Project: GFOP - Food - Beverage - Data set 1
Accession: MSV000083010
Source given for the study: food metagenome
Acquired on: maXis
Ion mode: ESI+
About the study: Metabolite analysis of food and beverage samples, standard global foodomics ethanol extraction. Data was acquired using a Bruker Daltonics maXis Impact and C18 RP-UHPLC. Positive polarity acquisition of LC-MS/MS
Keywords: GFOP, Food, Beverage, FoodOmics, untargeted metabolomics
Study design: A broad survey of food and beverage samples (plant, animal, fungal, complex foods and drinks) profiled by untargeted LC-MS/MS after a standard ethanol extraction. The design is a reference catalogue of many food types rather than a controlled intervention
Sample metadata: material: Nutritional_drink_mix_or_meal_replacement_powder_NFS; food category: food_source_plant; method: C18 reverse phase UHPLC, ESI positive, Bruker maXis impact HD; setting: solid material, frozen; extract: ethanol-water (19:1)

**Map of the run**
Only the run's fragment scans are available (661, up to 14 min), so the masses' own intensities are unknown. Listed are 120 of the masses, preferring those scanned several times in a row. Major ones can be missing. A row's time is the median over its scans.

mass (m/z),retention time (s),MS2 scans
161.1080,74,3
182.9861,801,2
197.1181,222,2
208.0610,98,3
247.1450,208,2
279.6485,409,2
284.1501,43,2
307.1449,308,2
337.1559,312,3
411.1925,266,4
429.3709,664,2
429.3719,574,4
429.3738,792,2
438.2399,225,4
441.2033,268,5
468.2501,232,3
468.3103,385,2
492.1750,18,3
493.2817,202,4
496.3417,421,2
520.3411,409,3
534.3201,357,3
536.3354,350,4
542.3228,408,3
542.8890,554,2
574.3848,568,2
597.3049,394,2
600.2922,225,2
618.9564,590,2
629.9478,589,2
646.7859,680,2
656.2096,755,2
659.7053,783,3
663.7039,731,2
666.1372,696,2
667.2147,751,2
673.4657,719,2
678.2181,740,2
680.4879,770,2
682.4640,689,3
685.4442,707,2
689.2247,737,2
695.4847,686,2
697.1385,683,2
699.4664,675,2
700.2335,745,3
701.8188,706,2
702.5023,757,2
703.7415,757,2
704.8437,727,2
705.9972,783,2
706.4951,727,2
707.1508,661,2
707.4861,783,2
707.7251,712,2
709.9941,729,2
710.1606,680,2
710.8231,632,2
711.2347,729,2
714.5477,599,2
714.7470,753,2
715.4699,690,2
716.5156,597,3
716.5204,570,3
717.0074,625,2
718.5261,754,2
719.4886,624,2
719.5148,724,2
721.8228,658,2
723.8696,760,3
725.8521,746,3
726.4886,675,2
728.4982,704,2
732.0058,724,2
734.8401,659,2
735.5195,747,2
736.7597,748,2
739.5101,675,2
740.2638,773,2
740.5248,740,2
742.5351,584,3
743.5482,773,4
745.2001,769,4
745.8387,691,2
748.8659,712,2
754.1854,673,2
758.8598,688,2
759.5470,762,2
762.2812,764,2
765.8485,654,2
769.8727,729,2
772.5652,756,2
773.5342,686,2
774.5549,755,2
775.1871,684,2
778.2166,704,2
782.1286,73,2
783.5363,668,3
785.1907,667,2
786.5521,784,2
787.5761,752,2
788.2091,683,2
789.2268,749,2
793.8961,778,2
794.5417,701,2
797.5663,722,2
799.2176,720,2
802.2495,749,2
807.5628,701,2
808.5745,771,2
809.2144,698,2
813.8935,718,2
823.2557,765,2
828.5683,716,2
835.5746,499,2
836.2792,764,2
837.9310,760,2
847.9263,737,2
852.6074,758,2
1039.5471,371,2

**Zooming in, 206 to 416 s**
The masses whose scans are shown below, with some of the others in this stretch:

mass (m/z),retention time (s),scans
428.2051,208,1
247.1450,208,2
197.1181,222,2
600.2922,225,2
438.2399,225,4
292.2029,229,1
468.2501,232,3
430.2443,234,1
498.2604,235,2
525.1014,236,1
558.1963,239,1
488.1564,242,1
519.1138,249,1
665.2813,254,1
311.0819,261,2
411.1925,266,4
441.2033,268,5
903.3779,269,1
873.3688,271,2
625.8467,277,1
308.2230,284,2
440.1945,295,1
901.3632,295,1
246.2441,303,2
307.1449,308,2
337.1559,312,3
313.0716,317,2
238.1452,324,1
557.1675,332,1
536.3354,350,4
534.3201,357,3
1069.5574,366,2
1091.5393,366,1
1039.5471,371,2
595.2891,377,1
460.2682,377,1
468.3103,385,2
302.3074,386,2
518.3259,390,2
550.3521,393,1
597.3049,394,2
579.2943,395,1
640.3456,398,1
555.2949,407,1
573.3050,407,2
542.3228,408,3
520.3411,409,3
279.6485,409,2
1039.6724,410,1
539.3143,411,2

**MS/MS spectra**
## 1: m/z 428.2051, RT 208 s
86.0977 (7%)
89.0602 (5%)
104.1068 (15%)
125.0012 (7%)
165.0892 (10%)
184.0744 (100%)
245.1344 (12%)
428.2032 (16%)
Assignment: Probably LPC 9:1;O2, C17H34NO9P, as [M+H]+.
Fragment ions: 86.0977 = C5H12N+; 89.0602 = C4H9O2+; 104.1068 = C5H14NO+; 125.0012 = C2H6O4P+; 184.0744 = C5H15NO4P+; 428.2032 = precursor

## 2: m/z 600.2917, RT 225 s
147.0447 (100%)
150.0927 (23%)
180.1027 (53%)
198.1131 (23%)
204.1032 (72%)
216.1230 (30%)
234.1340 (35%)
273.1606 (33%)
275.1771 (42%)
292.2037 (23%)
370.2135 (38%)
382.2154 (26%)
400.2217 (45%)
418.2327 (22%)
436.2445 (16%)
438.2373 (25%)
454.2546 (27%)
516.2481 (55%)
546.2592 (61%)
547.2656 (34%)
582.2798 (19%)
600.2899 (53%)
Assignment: Mass differences fit 3 H2O to 546.2592, C6H10O5 to 438.2373. Small ions: 150.0927 C9H12NO+.

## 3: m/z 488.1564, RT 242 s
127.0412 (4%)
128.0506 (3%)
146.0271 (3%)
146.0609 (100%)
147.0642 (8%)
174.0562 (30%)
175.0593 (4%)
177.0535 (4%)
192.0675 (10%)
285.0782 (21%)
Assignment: Ion formula probably C24H26NO10+.
Fragment ions: 146.0609 = C9H8NO+; 174.0562 = C10H8NO2+; 192.0675 = C10H10NO3+; 285.0782 = C16H13O5+

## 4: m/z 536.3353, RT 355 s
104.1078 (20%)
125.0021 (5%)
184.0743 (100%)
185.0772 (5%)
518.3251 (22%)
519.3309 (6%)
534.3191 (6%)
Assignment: Likely formula C26H50NO8P ([M+H]+, ion C26H51NO8P+). Class: Glycerophospholipids.
Fragment ions: 104.1078 = C5H14NO+; 184.0743 = C5H15NO4P+; 518.3251 = C26H49NO7P+ (loss of H2O)

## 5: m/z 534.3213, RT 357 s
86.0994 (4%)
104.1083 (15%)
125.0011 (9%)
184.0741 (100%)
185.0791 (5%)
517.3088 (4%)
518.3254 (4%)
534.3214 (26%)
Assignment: Tentatively the lipid PC 18:2 (C26H48NO8P, [M+H]+).
Fragment ions: 104.1083 = C5H14NO+; 125.0011 = C2H6O4P+; 184.0741 = C5H15NO4P+; 534.3214 = precursor

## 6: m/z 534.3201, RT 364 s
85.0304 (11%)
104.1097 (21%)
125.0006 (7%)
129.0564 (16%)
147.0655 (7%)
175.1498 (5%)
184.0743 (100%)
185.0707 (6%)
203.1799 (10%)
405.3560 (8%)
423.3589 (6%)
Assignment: Tentatively the lipid PC 18:2 (C26H48NO8P, [M+H]+).
Fragment ions: 125.0006 = C2H6O4P+; 147.0655 = C6H11O4+; 175.1498 = C13H19+; 184.0743 = C5H15NO4P+; 203.1799 = C15H23+

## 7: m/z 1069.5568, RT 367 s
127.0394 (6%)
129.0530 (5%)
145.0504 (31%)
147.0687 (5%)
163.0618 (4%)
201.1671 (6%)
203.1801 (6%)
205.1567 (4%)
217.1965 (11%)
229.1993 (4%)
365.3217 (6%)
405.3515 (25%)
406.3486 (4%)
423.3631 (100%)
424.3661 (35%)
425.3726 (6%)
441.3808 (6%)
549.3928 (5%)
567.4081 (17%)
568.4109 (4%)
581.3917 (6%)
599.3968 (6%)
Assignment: [M+H]+ of C54H84O21; probably Soyasaponin bg, CC1=C(O)C(=O)CC(OC2CC(C)(C)CC3C4=CCC5C6(C)CCC(OC7OC(C(=O)O)C(O)C(O)C7OC7OC(CO)C(O)C(O)C7OC7OC(C)C(O)C(O)C7O)C(C)(CO)C6CCC5(C)C4(C)CCC23C)O1 or a near isomer.
Fragment ions: 127.0394 = C6H7O3+; 145.0504 = C6H9O4+; 163.0618 = C6H11O5+; 203.1801 = C15H23+; 217.1965 = C16H25+; 365.3217 = C27H41+; 405.3515 = C30H45+; 423.3631 = C30H47O+; 599.3968 = C36H55O7+

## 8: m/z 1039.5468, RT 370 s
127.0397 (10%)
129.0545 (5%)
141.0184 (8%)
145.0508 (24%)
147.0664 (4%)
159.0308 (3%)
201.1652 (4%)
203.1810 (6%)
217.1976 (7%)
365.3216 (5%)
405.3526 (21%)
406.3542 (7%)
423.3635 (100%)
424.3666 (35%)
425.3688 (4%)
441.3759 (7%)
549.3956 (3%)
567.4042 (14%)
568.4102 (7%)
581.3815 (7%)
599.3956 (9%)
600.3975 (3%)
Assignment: [M+H]+ of C53H82O20; probably 3-Rha(1-2)Ara(1-2)GluA-22-DDMP Soyasaponenol B (NMR), CC1=C(O)C(=O)CC(OC2CC(C)(C)CC3C4=CCC5C6(C)CCC(OC7OC(C(=O)O)C(O)C(O)C7OC7OCC(O)C(O)C7OC7OC(C)C(O)C(O)C7O)C(C)(CO)C6CCC5(C)C4(C)CCC23C)O1 or a near isomer.
Fragment ions: 127.0397 = C6H7O3+; 129.0545 = C6H9O3+; 141.0184 = C6H5O4+; 145.0508 = C6H9O4+; 147.0664 = C6H11O4+; 203.1810 = C15H23+; 365.3216 = C27H41+; 405.3526 = C30H45+; 423.3635 = C30H47O+; 441.3759 = C30H49O2+; 599.3956 = C36H55O7+

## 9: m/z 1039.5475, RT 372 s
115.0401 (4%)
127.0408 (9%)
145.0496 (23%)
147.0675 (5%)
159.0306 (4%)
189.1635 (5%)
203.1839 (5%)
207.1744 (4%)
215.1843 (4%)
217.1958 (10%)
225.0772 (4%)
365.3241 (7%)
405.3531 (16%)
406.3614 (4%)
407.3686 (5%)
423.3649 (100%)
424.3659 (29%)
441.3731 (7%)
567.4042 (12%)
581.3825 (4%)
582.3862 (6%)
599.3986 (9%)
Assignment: [M+H]+ of C53H82O20; probably 3-Rha(1-2)Ara(1-2)GluA-22-DDMP Soyasaponenol B (NMR), CC1=C(O)C(=O)CC(OC2CC(C)(C)CC3C4=CCC5C6(C)CCC(OC7OC(C(=O)O)C(O)C(O)C7OC7OCC(O)C(O)C7OC7OC(C)C(O)C(O)C7O)C(C)(CO)C6CCC5(C)C4(C)CCC23C)O1 or a near isomer.
Fragment ions: 145.0496 = C6H9O4+; 217.1958 = C16H25+; 365.3241 = C27H41+; 405.3531 = C30H45+; 407.3686 = C30H47+; 423.3649 = C30H47O+; 441.3731 = C30H49O2+; 599.3986 = C36H55O7+

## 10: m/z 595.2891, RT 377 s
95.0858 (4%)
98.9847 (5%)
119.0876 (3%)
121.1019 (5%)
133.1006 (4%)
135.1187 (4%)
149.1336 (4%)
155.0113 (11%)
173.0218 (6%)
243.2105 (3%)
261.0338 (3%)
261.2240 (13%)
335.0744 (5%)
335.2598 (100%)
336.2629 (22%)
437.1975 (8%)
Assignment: Probably LPI 18:3, C27H47O12P, as [M+H]+.
Fragment ions: 95.0858 = C7H11+; 98.9847 = H4O4P+; 121.1019 = C9H13+; 155.0113 = C3H8O5P+; 173.0218 = C3H10O6P+; 261.2240 = C18H29O+; 335.0744 = C9H20O11P+; 335.2598 = C21H35O3+; 437.1975 = C19H34O9P+

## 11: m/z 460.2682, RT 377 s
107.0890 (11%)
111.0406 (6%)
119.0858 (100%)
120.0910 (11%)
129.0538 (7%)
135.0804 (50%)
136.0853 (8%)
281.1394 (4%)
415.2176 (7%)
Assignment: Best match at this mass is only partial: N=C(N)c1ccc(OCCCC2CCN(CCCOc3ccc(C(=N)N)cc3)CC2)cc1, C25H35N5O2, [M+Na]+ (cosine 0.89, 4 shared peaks). Small ions: 119.0858 C9H11+.

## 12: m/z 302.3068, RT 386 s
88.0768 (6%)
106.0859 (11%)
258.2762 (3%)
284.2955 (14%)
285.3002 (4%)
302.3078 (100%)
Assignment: Ion formula C18H40NO2+; adduct and structure open.
Fragment ions: 88.0768 = C4H10NO+; 106.0859 = C4H12NO2+; 284.2955 = C18H38NO+ (loss of H2O); 302.3078 = precursor

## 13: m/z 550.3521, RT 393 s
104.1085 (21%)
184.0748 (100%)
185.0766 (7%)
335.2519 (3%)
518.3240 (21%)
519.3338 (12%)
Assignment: Probably PC 19:1, C27H52NO8P, as [M+H]+.
Fragment ions: 184.0748 = C5H15NO4P+; 518.3240 = C26H49NO7P+ (loss of CH4O)

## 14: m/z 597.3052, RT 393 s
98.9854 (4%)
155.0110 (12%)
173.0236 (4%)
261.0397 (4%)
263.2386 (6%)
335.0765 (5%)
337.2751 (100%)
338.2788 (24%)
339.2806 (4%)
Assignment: Tentatively the lipid LPI 18:2 (C27H49O12P, [M+H]+).
Fragment ions: 98.9854 = H4O4P+; 155.0110 = C3H8O5P+; 263.2386 = C18H31O+; 335.0765 = C9H20O11P+; 337.2751 = C21H37O3+

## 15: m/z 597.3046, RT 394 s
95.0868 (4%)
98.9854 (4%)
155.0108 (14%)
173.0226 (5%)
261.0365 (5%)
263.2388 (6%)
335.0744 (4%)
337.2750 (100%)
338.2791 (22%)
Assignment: Tentatively the lipid LPI 18:2 (C27H49O12P, [M+H]+).
Fragment ions: 155.0108 = C3H8O5P+; 173.0226 = C3H10O6P+; 263.2388 = C18H31O+; 335.0744 = C9H20O11P+; 337.2750 = C21H37O3+

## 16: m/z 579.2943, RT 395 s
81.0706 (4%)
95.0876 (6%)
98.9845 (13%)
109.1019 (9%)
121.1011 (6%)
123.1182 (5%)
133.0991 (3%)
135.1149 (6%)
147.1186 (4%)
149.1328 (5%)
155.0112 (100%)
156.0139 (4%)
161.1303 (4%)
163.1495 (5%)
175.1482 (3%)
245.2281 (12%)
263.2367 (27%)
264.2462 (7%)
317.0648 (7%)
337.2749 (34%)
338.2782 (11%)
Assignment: Comes out with scan 14, and the two masses fit one molecule, C27H49O12P, as [M+H]+ there and [M+H-H2O]+ here. That would make the ion C27H48O11P+.
Fragment ions: 81.0706 = C6H9+; 98.9845 = H4O4P+; 109.1019 = C8H13+; 121.1011 = C9H13+; 123.1182 = C9H15+; 149.1328 = C11H17+; 155.0112 = C3H8O5P+; 163.1495 = C12H19+; 245.2281 = C18H29+; 317.0648 = C9H18O10P+; 337.2749 = C21H37O3+

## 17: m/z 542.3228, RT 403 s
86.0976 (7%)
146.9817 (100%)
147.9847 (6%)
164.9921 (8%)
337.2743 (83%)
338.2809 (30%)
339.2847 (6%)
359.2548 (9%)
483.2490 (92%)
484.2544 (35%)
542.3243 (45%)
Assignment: Likely formula C26H50NO7P ([M+Na]+, ion C26H50NNaO7P+). Class: Glycerophospholipids.
Fragment ions: 86.0976 = C5H12N+; 146.9817 = C2H5NaO4P+; 483.2490 = C23H41NaO7P+ (loss of C3H9N); 542.3243 = precursor

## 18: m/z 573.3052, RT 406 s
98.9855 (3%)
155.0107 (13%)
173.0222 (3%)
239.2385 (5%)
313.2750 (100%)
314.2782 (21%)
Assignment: Probably LPI 16:0, C25H49O12P, as [M+H]+.
Fragment ions: 155.0107 = C3H8O5P+; 239.2385 = C16H31O+; 313.2750 = C19H37O3+

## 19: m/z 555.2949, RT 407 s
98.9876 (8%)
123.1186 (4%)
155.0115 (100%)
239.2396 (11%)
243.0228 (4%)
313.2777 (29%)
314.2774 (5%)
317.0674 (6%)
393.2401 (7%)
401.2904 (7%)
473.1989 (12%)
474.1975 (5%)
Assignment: Probably LPI 16:0, C25H49O12P, as [M+H-H2O]+. This scan alone may not settle the call.
Fragment ions: 155.0115 = C3H8O5P+; 393.2401 = C19H38O6P+; 401.2904 = C22H41O6+

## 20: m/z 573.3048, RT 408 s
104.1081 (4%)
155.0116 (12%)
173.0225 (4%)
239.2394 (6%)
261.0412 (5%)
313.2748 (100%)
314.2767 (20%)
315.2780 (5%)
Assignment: Probably LPI 16:0, C25H49O12P, as [M+H]+.
Fragment ions: 155.0116 = C3H8O5P+; 239.2394 = C16H31O+; 261.0412 = C13H9O6+; 313.2748 = C19H37O3+

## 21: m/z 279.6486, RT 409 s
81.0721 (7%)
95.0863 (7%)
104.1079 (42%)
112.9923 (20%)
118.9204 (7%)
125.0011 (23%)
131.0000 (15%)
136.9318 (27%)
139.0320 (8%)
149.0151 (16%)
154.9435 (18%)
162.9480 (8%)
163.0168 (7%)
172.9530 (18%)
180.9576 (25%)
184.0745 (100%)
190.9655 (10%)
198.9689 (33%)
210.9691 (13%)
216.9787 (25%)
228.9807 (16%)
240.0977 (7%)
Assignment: Unassigned.

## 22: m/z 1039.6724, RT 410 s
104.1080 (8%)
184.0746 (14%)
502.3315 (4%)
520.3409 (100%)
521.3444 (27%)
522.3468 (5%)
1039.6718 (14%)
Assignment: Elutes with scan 17, and together they fit one molecule, C26H50NO7P, as [M+Na]+ there and [2M+H]+ here. That would make the ion C52H101N2O14P2+.

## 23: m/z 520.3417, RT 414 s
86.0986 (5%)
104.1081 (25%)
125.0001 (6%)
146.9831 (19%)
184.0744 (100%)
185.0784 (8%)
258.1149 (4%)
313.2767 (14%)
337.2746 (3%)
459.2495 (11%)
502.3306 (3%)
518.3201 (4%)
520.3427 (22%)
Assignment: Comes out with scan 17, and the two masses fit one molecule, C26H50NO7P, as [M+Na]+ there and [M+H]+ here. Tentatively the lipid LPC 18:2 (C26H50NO7P, [M+H]+).
Fragment ions: 104.1081 = C5H14NO+; 125.0001 = C2H6O4P+; 184.0744 = C5H15NO4P+; 313.2767 = C19H37O3+; 520.3427 = precursor

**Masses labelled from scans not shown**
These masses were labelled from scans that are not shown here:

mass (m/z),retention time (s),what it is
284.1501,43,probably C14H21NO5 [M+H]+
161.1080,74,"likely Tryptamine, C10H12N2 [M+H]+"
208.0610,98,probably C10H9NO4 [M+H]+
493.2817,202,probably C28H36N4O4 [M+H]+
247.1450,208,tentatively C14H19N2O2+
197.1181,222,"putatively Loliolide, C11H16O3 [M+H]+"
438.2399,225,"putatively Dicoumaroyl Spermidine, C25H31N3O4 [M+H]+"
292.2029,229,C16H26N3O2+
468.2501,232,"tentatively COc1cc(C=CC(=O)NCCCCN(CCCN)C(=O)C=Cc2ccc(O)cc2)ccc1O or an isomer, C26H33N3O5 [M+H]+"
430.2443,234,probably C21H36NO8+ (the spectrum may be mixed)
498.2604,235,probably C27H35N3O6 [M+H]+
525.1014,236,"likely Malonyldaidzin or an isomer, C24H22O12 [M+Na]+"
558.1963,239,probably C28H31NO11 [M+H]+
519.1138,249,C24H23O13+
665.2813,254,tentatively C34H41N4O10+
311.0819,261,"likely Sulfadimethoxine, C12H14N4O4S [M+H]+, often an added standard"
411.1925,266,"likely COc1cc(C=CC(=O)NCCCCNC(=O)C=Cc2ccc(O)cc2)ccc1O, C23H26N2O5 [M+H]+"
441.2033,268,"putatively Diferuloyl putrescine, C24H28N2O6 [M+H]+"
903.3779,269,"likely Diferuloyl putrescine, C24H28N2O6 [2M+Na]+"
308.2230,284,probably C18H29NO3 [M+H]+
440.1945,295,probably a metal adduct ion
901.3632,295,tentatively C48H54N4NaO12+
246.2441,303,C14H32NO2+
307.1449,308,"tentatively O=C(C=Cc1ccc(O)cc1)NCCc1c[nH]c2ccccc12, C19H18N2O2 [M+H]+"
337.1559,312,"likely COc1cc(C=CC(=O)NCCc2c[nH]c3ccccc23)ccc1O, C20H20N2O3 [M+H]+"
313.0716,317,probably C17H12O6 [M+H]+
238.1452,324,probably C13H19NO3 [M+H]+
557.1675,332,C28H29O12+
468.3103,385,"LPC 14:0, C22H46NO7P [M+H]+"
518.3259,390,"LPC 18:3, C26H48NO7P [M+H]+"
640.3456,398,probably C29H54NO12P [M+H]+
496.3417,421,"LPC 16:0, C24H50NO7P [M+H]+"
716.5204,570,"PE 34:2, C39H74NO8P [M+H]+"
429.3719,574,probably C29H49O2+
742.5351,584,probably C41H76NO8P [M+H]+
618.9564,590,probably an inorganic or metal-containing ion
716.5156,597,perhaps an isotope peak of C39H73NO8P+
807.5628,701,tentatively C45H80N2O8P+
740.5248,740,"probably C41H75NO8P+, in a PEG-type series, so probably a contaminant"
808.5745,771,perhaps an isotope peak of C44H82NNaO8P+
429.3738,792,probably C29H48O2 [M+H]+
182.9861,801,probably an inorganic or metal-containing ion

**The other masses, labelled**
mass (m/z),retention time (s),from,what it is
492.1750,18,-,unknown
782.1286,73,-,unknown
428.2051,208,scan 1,"likely LPC 9:1;O2, C17H34NO9P [M+H]+"
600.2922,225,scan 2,unknown
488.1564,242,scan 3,tentatively C24H26NO10+
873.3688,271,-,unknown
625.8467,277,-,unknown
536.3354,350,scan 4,probably C26H50NO8P [M+H]+
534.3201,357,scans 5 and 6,"tentatively PC 18:2, C26H48NO8P [M+H]+"
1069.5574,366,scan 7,"likely Soyasaponin bg or an isomer, C54H84O21 [M+H]+"
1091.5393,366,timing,probably [M+Na]+ of the molecule that gives 1069.5574 (likely Soyasaponin bg or an isomer)
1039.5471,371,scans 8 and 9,"likely 3-Rha(1-2)Ara(1-2)GluA-22-DDMP Soyasaponenol B (NMR) or an isomer, C53H82O20 [M+H]+"
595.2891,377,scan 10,"likely LPI 18:3, C27H47O12P [M+H]+"
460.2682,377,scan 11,unknown
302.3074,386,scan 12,C18H40NO2+
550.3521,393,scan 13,"likely PC 19:1, C27H52NO8P [M+H]+"
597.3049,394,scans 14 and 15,"tentatively LPI 18:2, C27H49O12P [M+H]+"
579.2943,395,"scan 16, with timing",probably [M+H-H2O]+ of the molecule that gives 597.3049 (tentatively LPI 18:2)
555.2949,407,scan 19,"likely LPI 16:0, C25H49O12P [M+H-H2O]+"
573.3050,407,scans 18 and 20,"likely LPI 16:0, C25H49O12P [M+H]+"
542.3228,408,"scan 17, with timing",probably [M+Na]+ of the molecule that gives 520.3411 (tentatively LPC 18:2)
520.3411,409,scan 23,"tentatively LPC 18:2, C26H50NO7P [M+H]+"
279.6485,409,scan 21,unknown
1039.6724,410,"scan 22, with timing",probably [2M+H]+ of the molecule that gives 520.3411 (tentatively LPC 18:2)
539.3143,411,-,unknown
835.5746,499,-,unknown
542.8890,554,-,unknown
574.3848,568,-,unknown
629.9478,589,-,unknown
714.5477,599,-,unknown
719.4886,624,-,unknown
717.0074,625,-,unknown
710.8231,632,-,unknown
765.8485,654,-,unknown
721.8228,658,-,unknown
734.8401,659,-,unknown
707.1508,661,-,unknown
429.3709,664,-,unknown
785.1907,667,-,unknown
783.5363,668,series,"probably a PEG-type polymer or detergent, in a series with steps of C2H4O"
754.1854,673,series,"probably a PEG-type polymer or detergent, in a series with steps of C2H4O"
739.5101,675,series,"probably a PEG-type polymer or detergent, in a series with steps of C2H4O"
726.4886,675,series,"probably a PEG-type polymer or detergent, in a series with steps of C2H4O"
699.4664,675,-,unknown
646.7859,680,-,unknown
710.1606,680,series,"probably a PEG-type polymer or detergent, in a series with steps of C2H4O"
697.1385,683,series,"probably a PEG-type polymer or detergent, in a series with steps of C2H4O"
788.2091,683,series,"probably a PEG-type polymer or detergent, in a series with steps of C2H4O"
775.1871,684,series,"probably a PEG-type polymer or detergent, in a series with steps of C2H4O"
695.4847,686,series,"probably a PEG-type polymer or detergent, in a series with steps of C2H4O"
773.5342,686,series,"probably a PEG-type polymer or detergent, in a series with steps of C2H4O"
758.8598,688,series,"probably a PEG-type polymer or detergent, in a series with steps of C2H4O"
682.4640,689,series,"probably a PEG-type polymer or detergent, in a series with steps of C2H4O"
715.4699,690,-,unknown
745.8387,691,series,"probably a PEG-type polymer or detergent, in a series with steps of C2H4O"
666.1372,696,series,"probably a PEG-type polymer or detergent, in a series with steps of C2H4O"
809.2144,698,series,"probably a PEG-type polymer or detergent, in a series with steps of C2H4O"
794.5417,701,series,"probably a PEG-type polymer or detergent, in a series with steps of C2H4O"
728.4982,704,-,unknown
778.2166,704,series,"probably a PEG-type polymer or detergent, in a series with steps of C2H4O"
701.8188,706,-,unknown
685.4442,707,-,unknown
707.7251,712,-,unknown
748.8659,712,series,"probably a PEG-type polymer or detergent, in a series with steps of C2H4O"
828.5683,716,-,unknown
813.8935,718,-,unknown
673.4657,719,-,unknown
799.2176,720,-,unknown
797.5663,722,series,"probably a PEG-type polymer or detergent, in a series with steps of C2H4O"
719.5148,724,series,"probably a PEG-type polymer or detergent, in a series with steps of C2H4O"
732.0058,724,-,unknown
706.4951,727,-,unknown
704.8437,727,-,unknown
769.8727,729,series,"probably a PEG-type polymer or detergent, in a series with steps of C2H4O"
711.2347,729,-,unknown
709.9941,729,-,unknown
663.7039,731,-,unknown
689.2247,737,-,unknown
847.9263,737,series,"probably a PEG-type polymer or detergent, in a series with steps of C2H4O"
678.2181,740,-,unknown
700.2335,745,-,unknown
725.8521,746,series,"probably a PEG-type polymer or detergent, in a series with steps of C2H4O"
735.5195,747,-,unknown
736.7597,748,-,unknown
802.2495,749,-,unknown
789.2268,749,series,"probably a PEG-type polymer or detergent, in a series with steps of C2H4O"
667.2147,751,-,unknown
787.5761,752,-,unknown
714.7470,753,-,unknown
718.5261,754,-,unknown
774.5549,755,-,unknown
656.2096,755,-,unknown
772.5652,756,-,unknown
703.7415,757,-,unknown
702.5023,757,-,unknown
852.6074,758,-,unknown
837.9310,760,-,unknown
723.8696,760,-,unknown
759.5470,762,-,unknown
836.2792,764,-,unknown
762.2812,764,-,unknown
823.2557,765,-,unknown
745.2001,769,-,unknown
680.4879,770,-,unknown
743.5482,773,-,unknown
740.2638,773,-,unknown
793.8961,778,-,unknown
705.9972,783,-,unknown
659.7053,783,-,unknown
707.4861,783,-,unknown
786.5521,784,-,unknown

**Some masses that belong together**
- At 366 s, 2 masses probably come from one molecule, likely Soyasaponin bg or an isomer (C54H84O21): 1069.5574 [M+H]+ and 1091.5393 [M+Na]+.
- At 394 s, 2 masses probably come from one molecule, tentatively LPI 18:2 (C27H49O12P): 597.3049 [M+H]+ and 579.2943 [M+H-H2O]+.
- At 409 s, 3 masses probably come from one molecule, tentatively LPC 18:2 (C26H50NO7P): 520.3411 [M+H]+, 542.3228 [M+Na]+ and 1039.6724 [2M+H]+.